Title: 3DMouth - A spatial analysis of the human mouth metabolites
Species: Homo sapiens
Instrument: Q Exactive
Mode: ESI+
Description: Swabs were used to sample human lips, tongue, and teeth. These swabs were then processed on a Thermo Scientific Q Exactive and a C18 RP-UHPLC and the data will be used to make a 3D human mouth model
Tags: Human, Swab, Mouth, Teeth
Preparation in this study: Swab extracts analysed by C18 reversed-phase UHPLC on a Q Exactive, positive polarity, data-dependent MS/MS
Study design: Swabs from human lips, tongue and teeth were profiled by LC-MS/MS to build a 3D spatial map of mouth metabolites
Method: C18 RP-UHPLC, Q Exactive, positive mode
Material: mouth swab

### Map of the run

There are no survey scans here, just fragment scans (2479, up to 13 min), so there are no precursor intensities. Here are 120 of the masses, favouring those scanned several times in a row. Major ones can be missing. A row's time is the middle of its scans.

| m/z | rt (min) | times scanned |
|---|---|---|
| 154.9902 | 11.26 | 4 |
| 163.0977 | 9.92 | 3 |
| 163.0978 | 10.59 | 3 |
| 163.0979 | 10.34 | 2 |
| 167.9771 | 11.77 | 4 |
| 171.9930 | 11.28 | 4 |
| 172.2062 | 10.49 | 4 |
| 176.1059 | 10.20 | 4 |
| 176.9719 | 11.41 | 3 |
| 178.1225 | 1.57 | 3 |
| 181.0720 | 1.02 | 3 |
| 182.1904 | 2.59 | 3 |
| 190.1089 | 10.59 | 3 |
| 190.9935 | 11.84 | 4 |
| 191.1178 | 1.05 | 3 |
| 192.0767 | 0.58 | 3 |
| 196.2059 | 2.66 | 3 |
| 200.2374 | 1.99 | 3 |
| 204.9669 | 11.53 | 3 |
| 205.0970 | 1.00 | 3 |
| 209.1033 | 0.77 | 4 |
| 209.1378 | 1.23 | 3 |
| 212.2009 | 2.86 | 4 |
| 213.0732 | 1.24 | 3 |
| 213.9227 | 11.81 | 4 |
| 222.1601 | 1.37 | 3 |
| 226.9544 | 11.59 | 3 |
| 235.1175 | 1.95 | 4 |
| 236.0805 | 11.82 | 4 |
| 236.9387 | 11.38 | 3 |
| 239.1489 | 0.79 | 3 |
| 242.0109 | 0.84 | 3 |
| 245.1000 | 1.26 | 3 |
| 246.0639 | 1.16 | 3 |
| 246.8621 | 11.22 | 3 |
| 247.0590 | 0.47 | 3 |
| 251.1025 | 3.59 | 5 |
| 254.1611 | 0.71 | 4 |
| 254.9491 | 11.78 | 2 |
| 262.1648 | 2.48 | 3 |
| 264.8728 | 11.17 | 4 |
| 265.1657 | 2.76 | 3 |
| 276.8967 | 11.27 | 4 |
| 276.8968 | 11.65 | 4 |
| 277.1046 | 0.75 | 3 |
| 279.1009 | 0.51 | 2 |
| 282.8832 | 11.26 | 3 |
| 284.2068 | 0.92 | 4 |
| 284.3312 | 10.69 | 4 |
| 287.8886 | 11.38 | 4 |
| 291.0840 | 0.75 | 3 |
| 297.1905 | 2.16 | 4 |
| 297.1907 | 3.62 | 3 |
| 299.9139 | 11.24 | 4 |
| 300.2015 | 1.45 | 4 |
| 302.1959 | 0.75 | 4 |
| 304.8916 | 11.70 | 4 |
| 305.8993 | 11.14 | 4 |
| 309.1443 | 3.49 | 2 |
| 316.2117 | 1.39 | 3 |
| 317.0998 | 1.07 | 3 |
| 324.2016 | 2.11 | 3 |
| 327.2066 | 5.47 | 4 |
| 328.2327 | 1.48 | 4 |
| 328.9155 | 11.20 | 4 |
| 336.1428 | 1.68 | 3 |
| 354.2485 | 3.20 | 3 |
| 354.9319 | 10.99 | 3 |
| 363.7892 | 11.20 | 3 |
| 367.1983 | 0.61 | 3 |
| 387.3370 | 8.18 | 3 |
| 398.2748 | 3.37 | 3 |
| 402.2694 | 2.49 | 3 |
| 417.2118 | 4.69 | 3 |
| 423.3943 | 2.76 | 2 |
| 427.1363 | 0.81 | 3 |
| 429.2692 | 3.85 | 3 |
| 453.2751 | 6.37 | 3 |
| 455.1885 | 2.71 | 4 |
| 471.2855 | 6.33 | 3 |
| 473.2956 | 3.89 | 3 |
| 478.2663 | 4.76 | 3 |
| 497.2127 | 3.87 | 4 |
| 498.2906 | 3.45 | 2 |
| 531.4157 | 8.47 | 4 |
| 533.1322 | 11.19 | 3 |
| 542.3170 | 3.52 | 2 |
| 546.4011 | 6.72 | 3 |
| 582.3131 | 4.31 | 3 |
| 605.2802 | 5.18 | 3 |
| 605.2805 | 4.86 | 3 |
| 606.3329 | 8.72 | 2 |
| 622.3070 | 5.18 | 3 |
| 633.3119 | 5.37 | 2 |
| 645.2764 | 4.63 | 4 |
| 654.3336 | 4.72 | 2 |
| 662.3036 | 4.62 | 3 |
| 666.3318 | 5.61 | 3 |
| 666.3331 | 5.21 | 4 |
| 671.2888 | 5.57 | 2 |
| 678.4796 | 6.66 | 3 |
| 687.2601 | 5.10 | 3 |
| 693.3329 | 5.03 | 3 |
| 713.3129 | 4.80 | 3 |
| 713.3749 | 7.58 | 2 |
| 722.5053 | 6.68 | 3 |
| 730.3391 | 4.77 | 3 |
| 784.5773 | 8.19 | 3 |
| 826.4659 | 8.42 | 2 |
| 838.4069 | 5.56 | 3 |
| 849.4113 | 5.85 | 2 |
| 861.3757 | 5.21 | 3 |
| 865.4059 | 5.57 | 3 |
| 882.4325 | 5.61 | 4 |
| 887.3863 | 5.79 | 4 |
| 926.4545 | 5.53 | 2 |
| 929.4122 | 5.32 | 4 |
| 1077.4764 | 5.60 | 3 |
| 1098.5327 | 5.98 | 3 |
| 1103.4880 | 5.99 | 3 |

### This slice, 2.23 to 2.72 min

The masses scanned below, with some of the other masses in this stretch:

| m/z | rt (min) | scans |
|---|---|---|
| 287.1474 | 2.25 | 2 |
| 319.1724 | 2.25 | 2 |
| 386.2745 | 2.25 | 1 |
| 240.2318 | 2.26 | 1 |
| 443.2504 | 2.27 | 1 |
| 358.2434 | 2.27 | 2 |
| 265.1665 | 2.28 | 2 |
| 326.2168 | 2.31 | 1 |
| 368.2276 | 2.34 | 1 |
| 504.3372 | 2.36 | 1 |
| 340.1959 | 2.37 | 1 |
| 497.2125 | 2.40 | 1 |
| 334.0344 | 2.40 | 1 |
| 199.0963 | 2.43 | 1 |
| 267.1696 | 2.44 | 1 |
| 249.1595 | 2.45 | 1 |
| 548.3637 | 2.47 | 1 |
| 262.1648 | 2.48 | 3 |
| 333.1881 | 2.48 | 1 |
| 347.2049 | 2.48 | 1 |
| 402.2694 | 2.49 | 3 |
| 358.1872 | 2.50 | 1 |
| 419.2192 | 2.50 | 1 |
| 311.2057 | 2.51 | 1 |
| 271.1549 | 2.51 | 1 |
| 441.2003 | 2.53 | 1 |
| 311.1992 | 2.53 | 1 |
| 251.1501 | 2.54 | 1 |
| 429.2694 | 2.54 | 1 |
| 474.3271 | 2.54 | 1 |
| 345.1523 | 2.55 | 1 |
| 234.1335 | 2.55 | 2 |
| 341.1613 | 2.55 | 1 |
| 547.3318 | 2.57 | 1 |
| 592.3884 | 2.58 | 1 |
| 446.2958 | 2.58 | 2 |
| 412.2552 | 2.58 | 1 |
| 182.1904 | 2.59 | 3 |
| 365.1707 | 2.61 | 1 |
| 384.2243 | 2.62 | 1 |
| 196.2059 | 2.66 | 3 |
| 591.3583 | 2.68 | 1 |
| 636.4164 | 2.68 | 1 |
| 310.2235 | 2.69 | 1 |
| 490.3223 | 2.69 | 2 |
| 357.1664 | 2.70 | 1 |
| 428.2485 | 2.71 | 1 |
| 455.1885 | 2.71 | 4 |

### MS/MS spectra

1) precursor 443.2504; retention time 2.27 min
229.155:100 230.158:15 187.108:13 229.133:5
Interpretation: Ion C20H35N4O7+, likely [M+H]+ of C20H34N4O7; structure open. Estimated probability 0.92.
Ranked candidates for C20H34N4O7 [M+H]+:
- CC(C)CC(NC(=O)C1CCCN1C(=O)C(NC(=O)C(N)CC(=O)O)C(C)C)C(=O)O (in silico), p=7%
- CCC(C)C(NC(=O)C1CCCN1C(=O)C(NC(=O)C(N)CC(=O)O)C(C)C)C(=O)O (in silico), p=4%
- other, p=89%
Peaks:
- 187.108 C8H15N2O3+
- 229.133 C14H17N2O+
- 229.155 C11H21N2O3+

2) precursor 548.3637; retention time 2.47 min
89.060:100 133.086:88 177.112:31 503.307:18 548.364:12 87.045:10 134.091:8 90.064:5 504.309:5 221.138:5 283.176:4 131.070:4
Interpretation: Ion C24H54NO12+, likely [M+NH4]+ of C24H50O12; structure open. Estimated probability 0.94. Likely class: Organooxygen compounds.
Ranked candidates for C24H50O12 [M+NH4]+:
- CCOCCOCCOCCOCCOCCOCCOCCOCCOCCOCCOCCO (in silico), p=13%
- other, p=87%
Peaks:
- 87.045 C4H7O2+
- 89.060 C4H9O2+
- 131.070 C6H11O3+
- 177.112 C8H17O4+
- 221.138 C10H21O5+
- 283.176 C12H27O7+
- 503.307 C22H47O12+ loss of C2H7N
- 548.364 C24H54NO12+ precursor

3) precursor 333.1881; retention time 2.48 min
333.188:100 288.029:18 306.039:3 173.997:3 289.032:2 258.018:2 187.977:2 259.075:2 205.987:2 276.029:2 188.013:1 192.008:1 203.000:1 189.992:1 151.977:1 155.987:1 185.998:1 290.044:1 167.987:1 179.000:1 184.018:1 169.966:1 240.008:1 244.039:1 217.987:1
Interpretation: The ion is C14H30NaO7+. This ion alone may not settle the call.

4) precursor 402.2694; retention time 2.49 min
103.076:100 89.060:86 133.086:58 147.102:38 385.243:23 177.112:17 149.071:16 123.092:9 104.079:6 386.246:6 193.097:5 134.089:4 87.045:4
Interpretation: Likely COCCOCCOCCOCCOCCOCCOCCOCCO (C17H36O9, [M+NH4]+). Estimated probability 0.77. Likely class: Organooxygen compounds.
Ranked candidates for C17H36O9 [M+NH4]+:
- COCCOCCOCCOCCOCCOCCOCCOCCO, p=77%
- other, p=23%
Peaks:
- 87.045 C4H7O2+
- 89.060 C4H9O2+
- 103.076 C5H11O2+ (piece *CCOCCOC)
- 147.102 C7H15O3+ (piece *CCOCCOCCOC)
- 177.112 C8H17O4+
- 385.243 C17H37O9+ loss of NH3

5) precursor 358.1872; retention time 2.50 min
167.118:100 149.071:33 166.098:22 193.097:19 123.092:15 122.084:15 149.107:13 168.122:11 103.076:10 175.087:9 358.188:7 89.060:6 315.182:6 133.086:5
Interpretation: Ion C18H24N5O3+, likely [M+H]+ of C18H23N5O3; structure open. Estimated probability 0.86.
Peaks:
- 103.076 C5H11O2+
- 122.084 C7H10N2+•
- 123.092 C7H11N2+
- 149.071 C8H9N2O+
- 149.107 C9H13N2+
- 166.098 C8H12N3O+
- 167.118 C9H15N2O+
- 175.087 C10H11N2O+
- 193.097 C10H13N2O2+
- 315.182 C17H23N4O2+ loss of HNCO
- 358.188 C18H24N5O3+ precursor

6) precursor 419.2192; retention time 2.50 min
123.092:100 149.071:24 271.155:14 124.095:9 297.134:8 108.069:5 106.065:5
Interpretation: [M+H]+ of C23H26N6O2; a weak lead is Cc1ccc(NC(=O)NC(C)c2ccccn2)cc1NC(=O)NC(C)c1ccccn1 or something close to it. Estimated probability 0.51. Likely class: Benzene and substituted derivatives.
Peaks:
- 106.065 C7H8N+
- 123.092 C7H11N2+
- 149.071 C8H9N2O+
- 271.155 C15H19N4O+
- 297.134 C16H17N4O2+

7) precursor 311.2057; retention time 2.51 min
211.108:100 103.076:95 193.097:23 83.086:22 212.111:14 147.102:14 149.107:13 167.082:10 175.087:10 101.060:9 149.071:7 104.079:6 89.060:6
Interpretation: Best ion formula, uncertain: C14H31O7+. This ion alone may not settle the call. Some main peaks are unassigned, so the spectrum may be mixed.

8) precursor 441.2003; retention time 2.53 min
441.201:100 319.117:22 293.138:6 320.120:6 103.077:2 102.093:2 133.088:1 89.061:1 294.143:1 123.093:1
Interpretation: Elutes with scan 6, and together they fit one molecule, C23H26N6O2, as [M+H]+ there and [M+Na]+ here. [M+Na]+ of C23H26N6O2; a weak lead is Cc1ccc(NC(=O)NC(C)c2ccccn2)cc1NC(=O)NC(C)c1ccccn1 or something close to it. Estimated probability 0.51. Likely class: Benzene and substituted derivatives. This ion alone may not settle the call.
Peaks:
- 102.093 C5H12NO+
- 123.093 C7H11N2+
- 293.138 C15H18N4NaO+
- 319.117 C16H16N4NaO2+
- 441.201 C23H26N6NaO2+ precursor

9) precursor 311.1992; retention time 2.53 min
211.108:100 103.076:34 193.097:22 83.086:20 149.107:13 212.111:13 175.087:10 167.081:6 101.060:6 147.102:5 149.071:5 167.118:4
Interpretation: Small ions: 149.107 C9H13N2+, 103.076 C5H11O2+, 101.060 C5H9O2+, 83.086 C6H11+.

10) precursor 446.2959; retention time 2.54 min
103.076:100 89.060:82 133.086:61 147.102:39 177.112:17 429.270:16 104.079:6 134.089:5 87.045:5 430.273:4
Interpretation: Likely nonaethylene glycol monomethyl ether, COCCOCCOCCOCCOCCOCCOCCOCCOCCO (C19H40O10, [M+NH4]+). Estimated probability 0.73. Likely class: Organooxygen compounds.
Ranked candidates for C19H40O10 [M+NH4]+:
- nonaethylene glycol monomethyl ether, COCCOCCOCCOCCOCCOCCOCCOCCOCCO, p=73%
- other, p=27%
Peaks:
- 87.045 C4H7O2+
- 89.060 C4H9O2+
- 103.076 C5H11O2+ (piece *CCOCCOC)
- 147.102 C7H15O3+ (piece *CCOCCOCCOC)
- 177.112 C8H17O4+
- 429.270 C19H41O10+ loss of NH3

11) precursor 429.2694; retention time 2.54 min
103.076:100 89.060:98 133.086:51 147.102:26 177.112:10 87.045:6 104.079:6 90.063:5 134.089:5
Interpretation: Appears at about the same time as scan 10, and the two masses fit one molecule, C19H40O10, as [M+NH4]+ there and [M+H]+ here. Likely nonaethylene glycol monomethyl ether, COCCOCCOCCOCCOCCOCCOCCOCCOCCO (C19H40O10, [M+H]+). Estimated probability 0.76. Likely class: Organooxygen compounds.
Ranked candidates for C19H40O10 [M+H]+:
- nonaethylene glycol monomethyl ether, COCCOCCOCCOCCOCCOCCOCCOCCOCCO, p=76%
- other, p=24%
Peaks:
- 87.045 C4H7O2+
- 89.060 C4H9O2+
- 103.076 C5H11O2+ (piece *CCOCCOC)
- 147.102 C7H15O3+ (piece *CCOCCOCCOC)
- 177.112 C8H17O4+

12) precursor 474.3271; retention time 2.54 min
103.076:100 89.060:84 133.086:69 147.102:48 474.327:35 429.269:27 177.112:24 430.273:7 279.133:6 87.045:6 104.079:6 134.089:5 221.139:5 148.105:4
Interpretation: Ion C21H48NO10+, likely [M+NH4]+ of C21H44O10; structure open. Estimated probability 0.91. Likely class: Organooxygen compounds. A better scan would help confirm this.
Peaks:
- 87.045 C4H7O2+
- 89.060 C4H9O2+
- 103.076 C5H11O2+
- 147.102 C7H15O3+
- 177.112 C8H17O4+
- 221.139 C10H21O5+
- 429.269 C19H41O10+ loss of C2H7N
- 474.327 C21H48NO10+ precursor

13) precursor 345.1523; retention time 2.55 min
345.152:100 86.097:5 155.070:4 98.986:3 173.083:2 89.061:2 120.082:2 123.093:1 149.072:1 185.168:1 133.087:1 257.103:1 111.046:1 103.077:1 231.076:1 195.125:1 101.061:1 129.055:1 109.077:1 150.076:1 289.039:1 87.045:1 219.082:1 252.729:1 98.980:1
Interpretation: Small ions: 129.055 C6H9O3+, 87.045 C4H7O2+, 86.097 C5H12N+.

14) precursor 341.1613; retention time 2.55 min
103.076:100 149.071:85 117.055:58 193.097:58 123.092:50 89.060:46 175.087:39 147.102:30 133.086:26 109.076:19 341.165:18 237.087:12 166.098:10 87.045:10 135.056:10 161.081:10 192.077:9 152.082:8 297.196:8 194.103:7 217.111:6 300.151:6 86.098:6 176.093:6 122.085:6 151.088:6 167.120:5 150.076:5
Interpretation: Best ion formula, uncertain: C18H21N4O3+. This ion alone may not settle the call. Estimated probability 0.70.
Peaks:
- 87.045 C4H7O2+
- 103.076 C5H11O2+
- 109.076 C6H9N2+
- 117.055 C5H9O3+
- 123.092 C7H11N2+
- 135.056 C7H7N2O+
- 147.102 C7H15O3+
- 149.071 C8H9N2O+
- 152.082 C7H10N3O+
- 166.098 C8H12N3O+
- 175.087 C10H11N2O+
- 192.077 C9H10N3O2+
- 193.097 C10H13N2O2+
- 341.165 C18H21N4O3+ precursor

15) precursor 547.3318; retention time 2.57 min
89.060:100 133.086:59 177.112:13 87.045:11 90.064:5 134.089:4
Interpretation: Likely dodecaethylene glycol, OCCOCCOCCOCCOCCOCCOCCOCCOCCOCCOCCOCCO (C24H50O13, [M+H]+). Estimated probability 0.84. Likely class: Organooxygen compounds.
Ranked candidates for C24H50O13 [M+H]+:
- dodecaethylene glycol, OCCOCCOCCOCCOCCOCCOCCOCCOCCOCCOCCOCCO, p=84%
- other, p=16%
Peaks:
- 87.045 C4H7O2+
- 89.060 C4H9O2+ (piece *CCOCCO)
- 177.112 C8H17O4+ (piece *CCOCCOCCOCCO)

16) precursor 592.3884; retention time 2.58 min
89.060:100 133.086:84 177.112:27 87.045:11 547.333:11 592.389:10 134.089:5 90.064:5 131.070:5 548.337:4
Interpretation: Ion C26H58NO13+, likely [M+NH4]+ of C26H54O13; structure open. Estimated probability 0.77. Likely class: Organooxygen compounds.
Ranked candidates for C26H54O13 [M+NH4]+:
- CCOCCOCCOCCOCCOCCOCCOCCOCCOCCOCCOCCOCCO, p=43%
- OCCOCCOCCOCCOCCOCCCCOCCOCCOCCOCCOCCOCCO, p=5%
- other, p=52%
Peaks:
- 89.060 C4H9O2+
- 131.070 C6H11O3+
- 177.112 C8H17O4+
- 547.333 C24H51O13+ loss of C2H7N
- 592.389 C26H58NO13+ precursor

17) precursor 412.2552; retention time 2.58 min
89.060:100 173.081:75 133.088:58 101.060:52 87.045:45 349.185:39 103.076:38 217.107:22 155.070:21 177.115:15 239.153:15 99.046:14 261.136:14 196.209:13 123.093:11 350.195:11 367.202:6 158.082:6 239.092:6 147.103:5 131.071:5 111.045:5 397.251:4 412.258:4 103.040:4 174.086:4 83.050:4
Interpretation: Ion C18H38NO9+, likely [M+NH4]+ of C18H34O9; structure open. Estimated probability 0.78.
Peaks:
- 83.050 C5H7O+
- 87.045 C4H7O2+
- 89.060 C4H9O2+
- 101.060 C5H9O2+
- 103.076 C5H11O2+
- 111.045 C6H7O2+
- 131.071 C6H11O3+
- 147.103 C7H15O3+
- 158.082 C7H12NO3+
- 177.115 C11H15NO+•
- 217.107 C10H17O5+
- 349.185 C16H29O8+
- 412.258 C18H38NO9+ precursor

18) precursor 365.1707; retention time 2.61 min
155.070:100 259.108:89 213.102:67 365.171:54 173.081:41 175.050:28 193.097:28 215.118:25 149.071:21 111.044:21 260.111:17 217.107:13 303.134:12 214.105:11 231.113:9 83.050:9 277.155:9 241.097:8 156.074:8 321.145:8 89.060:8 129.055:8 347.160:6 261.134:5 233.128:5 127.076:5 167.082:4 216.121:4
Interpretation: Ion C18H25N2O6+, likely [M+H]+ of C18H24N2O6; structure open. Estimated probability 0.89.
Peaks:
- 83.050 C5H7O+
- 89.060 C4H9O2+
- 111.044 C6H7O2+
- 127.076 C7H11O2+
- 129.055 C6H9O3+
- 149.071 C8H9N2O+
- 167.082 C8H11N2O2+
- 175.050 C9H7N2O2+
- 193.097 C10H13N2O2+
- 213.102 C13H13N2O+
- 215.118 C13H15N2O+
- 217.107 C10H17O5+
- 231.113 C13H15N2O2+
- 233.128 C13H17N2O2+
- 259.108 C14H15N2O3+
- 261.134 C12H21O6+
- 277.155 C15H21N2O3+ loss of C3H4O3
- 303.134 C16H19N2O4+ loss of C2H6O2
- 321.145 C16H21N2O5+ loss of C2H4O
- 347.160 C18H23N2O5+ loss of H2O
- 365.171 C18H25N2O6+ precursor

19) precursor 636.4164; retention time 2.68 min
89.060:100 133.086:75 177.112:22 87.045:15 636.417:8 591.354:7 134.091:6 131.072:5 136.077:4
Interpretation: Ion C28H62NO14+, likely [M+NH4]+ of C28H58O14; structure open. Estimated probability 0.93. Likely class: Organooxygen compounds.
Ranked candidates for C28H58O14 [M+NH4]+:
- CCOCCOCCOCCOCCOCCOCCOCCOCCOCCOCCOCCOCCOCCO, p=19%
- OCCOCCOCCOCCOCCOCCOCCCCOCCOCCOCCOCCOCCOCCO (in silico), p=13%
- other, p=68%
Peaks:
- 87.045 C4H7O2+
- 89.060 C4H9O2+
- 177.112 C8H17O4+
- 636.417 C28H62NO14+ precursor

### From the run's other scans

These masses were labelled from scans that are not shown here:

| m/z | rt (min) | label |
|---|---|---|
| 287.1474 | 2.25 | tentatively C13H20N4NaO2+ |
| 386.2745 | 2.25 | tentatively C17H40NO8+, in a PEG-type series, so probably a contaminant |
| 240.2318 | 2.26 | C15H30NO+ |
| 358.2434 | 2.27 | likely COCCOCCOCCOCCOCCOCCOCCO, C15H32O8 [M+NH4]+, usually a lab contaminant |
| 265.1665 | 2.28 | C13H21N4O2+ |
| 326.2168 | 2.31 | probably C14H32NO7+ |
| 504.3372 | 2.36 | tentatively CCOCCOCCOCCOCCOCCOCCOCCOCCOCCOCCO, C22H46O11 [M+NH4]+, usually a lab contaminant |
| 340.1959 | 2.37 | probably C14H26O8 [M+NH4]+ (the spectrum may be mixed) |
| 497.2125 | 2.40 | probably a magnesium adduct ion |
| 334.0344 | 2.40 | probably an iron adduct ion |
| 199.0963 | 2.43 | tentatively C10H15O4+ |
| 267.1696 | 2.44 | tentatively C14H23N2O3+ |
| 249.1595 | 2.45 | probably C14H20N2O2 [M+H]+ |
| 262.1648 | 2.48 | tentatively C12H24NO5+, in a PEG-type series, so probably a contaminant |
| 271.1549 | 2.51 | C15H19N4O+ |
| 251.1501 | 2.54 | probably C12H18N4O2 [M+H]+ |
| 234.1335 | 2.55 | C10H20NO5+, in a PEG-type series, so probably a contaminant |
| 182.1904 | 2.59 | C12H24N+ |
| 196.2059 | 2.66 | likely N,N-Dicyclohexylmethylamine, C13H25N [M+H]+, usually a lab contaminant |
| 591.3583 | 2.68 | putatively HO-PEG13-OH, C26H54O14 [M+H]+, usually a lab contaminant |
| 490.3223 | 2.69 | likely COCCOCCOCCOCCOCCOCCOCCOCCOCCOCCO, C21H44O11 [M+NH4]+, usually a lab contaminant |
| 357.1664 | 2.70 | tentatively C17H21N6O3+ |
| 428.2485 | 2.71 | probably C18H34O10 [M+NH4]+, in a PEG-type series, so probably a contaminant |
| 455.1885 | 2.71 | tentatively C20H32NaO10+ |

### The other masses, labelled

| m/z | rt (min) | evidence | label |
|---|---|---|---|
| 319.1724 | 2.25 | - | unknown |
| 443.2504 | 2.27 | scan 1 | probably C20H34N4O7 [M+H]+ |
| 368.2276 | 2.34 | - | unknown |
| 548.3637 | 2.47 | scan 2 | probably C24H50O12 [M+NH4]+, in a PEG-type series, so probably a contaminant |
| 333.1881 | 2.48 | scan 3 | probably C14H30NaO7+ |
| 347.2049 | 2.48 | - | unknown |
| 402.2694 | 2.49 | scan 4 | likely COCCOCCOCCOCCOCCOCCOCCOCCO, C17H36O9 [M+NH4]+, usually a lab contaminant |
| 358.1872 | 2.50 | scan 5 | probably C18H23N5O3 [M+H]+ |
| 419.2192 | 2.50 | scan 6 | tentatively Cc1ccc(NC(=O)NC(C)c2ccccn2)cc1NC(=O)NC(C)c1ccccn1 or an isomer, C23H26N6O2 [M+H]+ |
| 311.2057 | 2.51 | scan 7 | tentatively C14H31O7+ (the spectrum may be mixed) |
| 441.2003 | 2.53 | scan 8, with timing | probably [M+Na]+ of the molecule that gives 419.2192 (C23H26N6O2) |
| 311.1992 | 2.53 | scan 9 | unknown |
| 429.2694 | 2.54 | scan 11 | likely nonaethylene glycol monomethyl ether, C19H40O10 [M+H]+, usually a lab contaminant |
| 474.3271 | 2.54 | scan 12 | probably C21H44O10 [M+NH4]+, in a PEG-type series, so probably a contaminant |
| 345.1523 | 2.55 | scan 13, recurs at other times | unknown (perhaps background, or a peak's tail) |
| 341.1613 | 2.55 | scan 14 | tentatively C18H21N4O3+ |
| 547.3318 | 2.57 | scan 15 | likely dodecaethylene glycol, C24H50O13 [M+H]+, usually a lab contaminant |
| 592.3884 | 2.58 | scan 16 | probably C26H54O13 [M+NH4]+, in a PEG-type series, so probably a contaminant |
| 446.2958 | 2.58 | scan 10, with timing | probably [M+NH4]+ of the molecule that gives 429.2694 (likely nonaethylene glycol monomethyl ether), usually a lab contaminant |
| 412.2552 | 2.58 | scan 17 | probably C18H34O9 [M+NH4]+ |
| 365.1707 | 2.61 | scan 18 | probably C18H24N2O6 [M+H]+ |
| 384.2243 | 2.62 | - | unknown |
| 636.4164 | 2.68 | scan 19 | probably C28H58O14 [M+NH4]+, in a PEG-type series, so probably a contaminant |
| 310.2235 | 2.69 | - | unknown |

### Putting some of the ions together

- At 2.50 min, 2 masses probably come from one molecule, tentatively Cc1ccc(NC(=O)NC(C)c2ccccn2)cc1NC(=O)NC(C)c1ccccn1 or an isomer (C23H26N6O2): 419.2192 [M+H]+ and 441.2003 [M+Na]+.
- At 2.54 min, 2 masses probably come from one molecule, likely nonaethylene glycol monomethyl ether (C19H40O10), usually a lab contaminant: 429.2694 [M+H]+ and 446.2958 [M+NH4]+.